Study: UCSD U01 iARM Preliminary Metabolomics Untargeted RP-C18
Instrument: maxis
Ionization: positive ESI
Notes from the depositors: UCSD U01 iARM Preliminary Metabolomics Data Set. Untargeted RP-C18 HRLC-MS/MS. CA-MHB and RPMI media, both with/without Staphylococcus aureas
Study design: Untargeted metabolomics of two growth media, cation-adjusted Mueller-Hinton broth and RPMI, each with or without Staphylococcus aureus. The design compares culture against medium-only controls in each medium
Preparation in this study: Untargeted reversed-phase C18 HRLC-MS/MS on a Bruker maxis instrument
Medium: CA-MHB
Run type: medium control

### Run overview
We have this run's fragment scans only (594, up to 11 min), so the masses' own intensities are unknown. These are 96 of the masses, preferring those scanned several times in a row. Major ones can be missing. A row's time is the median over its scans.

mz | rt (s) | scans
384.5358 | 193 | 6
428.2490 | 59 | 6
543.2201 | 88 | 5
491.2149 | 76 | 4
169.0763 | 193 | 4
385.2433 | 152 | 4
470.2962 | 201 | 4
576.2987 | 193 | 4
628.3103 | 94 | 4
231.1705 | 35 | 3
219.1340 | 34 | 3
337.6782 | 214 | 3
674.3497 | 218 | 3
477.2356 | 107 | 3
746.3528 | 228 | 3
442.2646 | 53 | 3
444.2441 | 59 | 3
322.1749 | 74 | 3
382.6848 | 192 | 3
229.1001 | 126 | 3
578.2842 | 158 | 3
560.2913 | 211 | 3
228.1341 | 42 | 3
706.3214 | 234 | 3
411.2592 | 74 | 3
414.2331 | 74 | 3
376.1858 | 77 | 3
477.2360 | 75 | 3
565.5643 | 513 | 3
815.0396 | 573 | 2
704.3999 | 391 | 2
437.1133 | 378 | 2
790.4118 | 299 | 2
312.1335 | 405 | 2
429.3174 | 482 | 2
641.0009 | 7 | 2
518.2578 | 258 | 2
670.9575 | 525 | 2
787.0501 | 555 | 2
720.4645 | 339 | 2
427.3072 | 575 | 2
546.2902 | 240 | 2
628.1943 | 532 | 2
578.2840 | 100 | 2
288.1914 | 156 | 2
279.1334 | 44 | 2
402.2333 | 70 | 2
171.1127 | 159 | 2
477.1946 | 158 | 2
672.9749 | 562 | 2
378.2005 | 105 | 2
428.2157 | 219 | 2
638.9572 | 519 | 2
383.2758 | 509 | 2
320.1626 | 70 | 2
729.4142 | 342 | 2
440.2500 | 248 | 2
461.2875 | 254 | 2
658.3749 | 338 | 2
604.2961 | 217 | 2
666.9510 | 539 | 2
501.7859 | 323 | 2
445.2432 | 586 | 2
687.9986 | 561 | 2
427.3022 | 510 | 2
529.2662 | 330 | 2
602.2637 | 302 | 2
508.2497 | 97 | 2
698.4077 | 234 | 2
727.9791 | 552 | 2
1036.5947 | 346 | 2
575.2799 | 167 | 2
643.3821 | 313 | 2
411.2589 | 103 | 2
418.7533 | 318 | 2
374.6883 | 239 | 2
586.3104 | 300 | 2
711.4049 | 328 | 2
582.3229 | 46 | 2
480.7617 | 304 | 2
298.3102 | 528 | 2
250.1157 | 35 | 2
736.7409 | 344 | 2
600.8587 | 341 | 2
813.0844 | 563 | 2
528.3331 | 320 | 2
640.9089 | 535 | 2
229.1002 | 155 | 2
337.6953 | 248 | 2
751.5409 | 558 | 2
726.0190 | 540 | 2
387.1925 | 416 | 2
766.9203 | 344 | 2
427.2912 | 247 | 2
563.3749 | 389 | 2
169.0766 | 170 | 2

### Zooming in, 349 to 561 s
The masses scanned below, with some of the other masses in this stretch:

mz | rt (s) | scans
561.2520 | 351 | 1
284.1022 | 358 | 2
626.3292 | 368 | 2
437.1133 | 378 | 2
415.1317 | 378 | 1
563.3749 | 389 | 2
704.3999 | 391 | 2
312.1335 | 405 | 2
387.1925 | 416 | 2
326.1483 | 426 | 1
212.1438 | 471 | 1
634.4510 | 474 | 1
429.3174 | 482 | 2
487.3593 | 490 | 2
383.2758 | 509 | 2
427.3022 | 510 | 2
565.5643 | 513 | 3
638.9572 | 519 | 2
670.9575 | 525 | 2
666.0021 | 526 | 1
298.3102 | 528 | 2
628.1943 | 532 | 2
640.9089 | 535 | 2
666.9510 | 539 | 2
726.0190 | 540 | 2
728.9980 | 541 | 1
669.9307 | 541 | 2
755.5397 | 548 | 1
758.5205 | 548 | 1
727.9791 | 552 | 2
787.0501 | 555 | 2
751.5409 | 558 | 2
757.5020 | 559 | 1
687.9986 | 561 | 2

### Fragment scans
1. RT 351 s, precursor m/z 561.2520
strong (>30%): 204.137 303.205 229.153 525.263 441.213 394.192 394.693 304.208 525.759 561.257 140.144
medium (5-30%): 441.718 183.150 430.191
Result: C33H35F2N2O4+ fits the precursor's mass; [M+H]+ of C33H34F2N2O4. Structure not assigned.
Fragment ions:
  561.257 C33H35F2N2O4+ precursor
  303.205 C18H27N2O2+
  204.137 C13H18NO+
  183.150 C10H19N2O+
  140.144 C9H18N+

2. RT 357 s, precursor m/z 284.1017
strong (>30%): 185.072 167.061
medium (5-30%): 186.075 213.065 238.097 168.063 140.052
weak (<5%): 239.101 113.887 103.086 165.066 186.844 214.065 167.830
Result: Ion C15H14N3O3+, likely [M+H]+ of C15H13N3O3; structure open. Confidence 0.96. Likely class: Indoles and derivatives.
Fragment ions:
  238.097 C14H12N3O+ (CH2O2 lost)
  213.065 C12H9N2O2+ (C3H5NO lost)
  185.072 C11H9N2O+ (C4H5NO2 lost)
  167.061 C11H7N2+
  140.052 C10H6N+
Ranked candidates for C15H13N3O3 [M+H]+:
  2-(9H-pyrido[3,4-b]indole-3-carbonylamino)propanoic acid, CC(NC(=O)c1cc2c(cn1)[nH]c1ccccc12)C(=O)O, p=0.51
  CC(NC(=O)c1nccc2c1[nH]c1ccccc12)C(=O)O (in silico), p=0.08
  none of these, p=0.41

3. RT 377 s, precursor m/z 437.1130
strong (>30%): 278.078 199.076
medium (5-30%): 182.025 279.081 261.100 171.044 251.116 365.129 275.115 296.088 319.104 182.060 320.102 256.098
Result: Ion formula C21H22N2NaO5S+; adduct and structure open. Confidence 1.00.
Fragment ions:
  296.088 C15H15NNaO4+
  278.078 C15H13NNaO3+
  275.115 C16H16N2NaO+

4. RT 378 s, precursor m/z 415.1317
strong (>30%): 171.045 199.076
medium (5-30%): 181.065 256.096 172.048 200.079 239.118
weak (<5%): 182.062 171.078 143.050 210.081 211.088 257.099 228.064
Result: Putatively nafcillin (C21H22N2O5S, [M+H]+): CCOc1ccc2ccccc2c1C(=O)NC1C(=O)N2C1SC(C)(C)C2C(=O)O. Belongs to Organic acids and derivatives / Carboxylic acids and derivatives.
Fragment ions:
  256.096 C15H14NO3+
  239.118 C15H15N2O+
  211.088 C13H11N2O+
  210.081 C7H16NO4S+
  143.050 C10H7O+

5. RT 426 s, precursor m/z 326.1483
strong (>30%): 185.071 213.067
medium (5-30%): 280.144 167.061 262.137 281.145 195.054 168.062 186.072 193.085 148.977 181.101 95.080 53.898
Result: Ion C18H20N3O3+, likely [M+H]+ of C18H19N3O3; structure open. Confidence 0.93.
Fragment ions:
  280.144 C17H18N3O+ (CH2O2 lost)
  262.137 C17H16N3+ (CH2O2 + H2O lost)
  213.067 C12H9N2O2+
  185.071 C11H9N2O+
  181.101 C14H13+
  167.061 C11H7N2+
Ranked candidates for C18H19N3O3 [M+H]+:
  CC(C)CC(NC(=O)c1cc2c(cn1)[nH]c1ccccc12)C(=O)O, p=0.51
  CCC(C)C(NC(=O)c1cc2c(cn1)[nH]c1ccccc12)C(=O)O, p=0.07
  none of these, p=0.42

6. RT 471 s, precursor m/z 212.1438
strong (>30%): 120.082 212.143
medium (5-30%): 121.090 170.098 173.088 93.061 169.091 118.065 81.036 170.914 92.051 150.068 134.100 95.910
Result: Ion C15H18N+, likely [M+H]+ of C15H17N; structure open. Confidence 0.92.
Fragment ions:
  212.143 C15H18N+ precursor
  170.098 C12H12N+ (C3H6 lost)
  120.082 C8H10N+ (C7H8 lost)
  118.065 C8H8N+ (C7H10 lost)
  92.051 C6H6N+
Ranked candidates for C15H17N [M+H]+:
  N-phenyl-4-propan-2-ylaniline, CC(C)c1ccc(Nc2ccccc2)cc1, p=0.21
  none of these, p=0.79

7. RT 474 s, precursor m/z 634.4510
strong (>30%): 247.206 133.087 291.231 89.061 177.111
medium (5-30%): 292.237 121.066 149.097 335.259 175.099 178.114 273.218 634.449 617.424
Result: [M+NH4]+ of C33H60O10: Nonoxynol-9, CCCCCCCCCc1ccc(OCCOCCOCCOCCOCCOCCOCCOCCOCCO)cc1, or an isomer much like it. Confidence 0.92. Likely class: Phenol ethers.
Fragment ions:
  634.449 C33H64NO10+ precursor
  617.424 C33H61O10+ (NH3 lost)
  335.259 C21H35O3+
  291.231 C19H31O2+
  247.206 C17H27O+
  177.111 C8H17O4+
  175.099 C8H15O4+
  149.097 C10H13O+
  133.087 C6H13O3+
  121.066 C8H9O+
  89.061 C4H9O2+
Ranked candidates for C33H60O10 [M+NH4]+:
  Nonoxynol-9, CCCCCCCCCc1ccc(OCCOCCOCCOCCOCCOCCOCCOCCOCCO)cc1, p=0.49
  CCC(C)CCC(CC)c1ccc(OCCOCCOCCOCCOCCOCCOCCOCCOCCO)cc1, p=0.07
  CCC(C)CC(C)(CC)c1ccc(OCCOCCOCCOCCOCCOCCOCCOCCOCCO)cc1, p=0.06
  CCCCCCC(C)(C)c1ccc(OCCOCCOCCOCCOCCOCCOCCOCCOCCO)cc1, p=0.05
  none of these, p=0.33

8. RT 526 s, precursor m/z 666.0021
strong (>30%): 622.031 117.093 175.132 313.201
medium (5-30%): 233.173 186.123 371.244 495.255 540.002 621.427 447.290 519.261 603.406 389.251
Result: Small ions: 117.093 C6H13O2+.

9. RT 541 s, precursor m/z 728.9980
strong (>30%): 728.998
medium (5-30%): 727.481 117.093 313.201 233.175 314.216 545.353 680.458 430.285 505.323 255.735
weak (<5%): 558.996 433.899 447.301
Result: Unassigned.

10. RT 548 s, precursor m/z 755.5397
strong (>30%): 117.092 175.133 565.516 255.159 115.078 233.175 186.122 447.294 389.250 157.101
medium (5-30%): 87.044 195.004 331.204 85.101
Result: Small ions: 87.044 C4H7O2+, 85.101 C6H13+.

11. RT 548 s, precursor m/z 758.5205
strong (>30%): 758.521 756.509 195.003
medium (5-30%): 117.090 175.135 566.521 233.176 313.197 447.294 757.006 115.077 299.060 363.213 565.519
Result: Candidate ion formulas, none certain: C44H72NO9+, score 0.27.

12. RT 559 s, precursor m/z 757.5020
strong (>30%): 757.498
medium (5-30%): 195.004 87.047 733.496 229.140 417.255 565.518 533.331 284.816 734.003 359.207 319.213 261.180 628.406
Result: Ion formula probably C39H75NaO10P+.

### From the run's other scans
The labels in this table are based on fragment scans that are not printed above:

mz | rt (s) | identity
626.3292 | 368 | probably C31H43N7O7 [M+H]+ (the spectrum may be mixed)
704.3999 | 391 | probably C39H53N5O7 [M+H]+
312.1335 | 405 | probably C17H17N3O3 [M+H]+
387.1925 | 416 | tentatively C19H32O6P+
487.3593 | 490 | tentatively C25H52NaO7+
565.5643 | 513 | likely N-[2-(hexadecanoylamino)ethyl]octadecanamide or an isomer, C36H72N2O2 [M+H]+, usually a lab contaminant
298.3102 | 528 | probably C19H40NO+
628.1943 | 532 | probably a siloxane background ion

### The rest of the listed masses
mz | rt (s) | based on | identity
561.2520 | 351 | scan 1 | probably C33H34F2N2O4 [M+H]+
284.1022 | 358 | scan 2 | probably C15H13N3O3 [M+H]+
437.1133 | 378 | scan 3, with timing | probably [M+Na]+ of the molecule that gives 415.1317 (putatively nafcillin)
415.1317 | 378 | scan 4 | putatively nafcillin, C21H22N2O5S [M+H]+
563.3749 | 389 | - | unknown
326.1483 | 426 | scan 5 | probably C18H19N3O3 [M+H]+
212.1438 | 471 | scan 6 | probably C15H17N [M+H]+
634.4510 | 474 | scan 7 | Nonoxynol-9 or an isomer, C33H60O10 [M+NH4]+, usually a lab contaminant
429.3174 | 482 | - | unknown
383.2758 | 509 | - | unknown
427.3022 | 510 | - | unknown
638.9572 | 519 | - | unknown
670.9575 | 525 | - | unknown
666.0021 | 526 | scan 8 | unknown
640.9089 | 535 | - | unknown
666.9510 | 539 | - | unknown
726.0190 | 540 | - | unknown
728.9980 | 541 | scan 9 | unknown
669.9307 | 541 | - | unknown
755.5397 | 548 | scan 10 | unknown
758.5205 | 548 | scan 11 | unknown
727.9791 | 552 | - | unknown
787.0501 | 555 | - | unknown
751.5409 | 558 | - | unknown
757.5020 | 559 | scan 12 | tentatively C39H75NaO10P+
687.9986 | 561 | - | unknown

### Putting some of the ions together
- At 378 s, 2 masses probably come from one molecule, putatively nafcillin (C21H22N2O5S): 415.1317 [M+H]+ and 437.1133 [M+Na]+.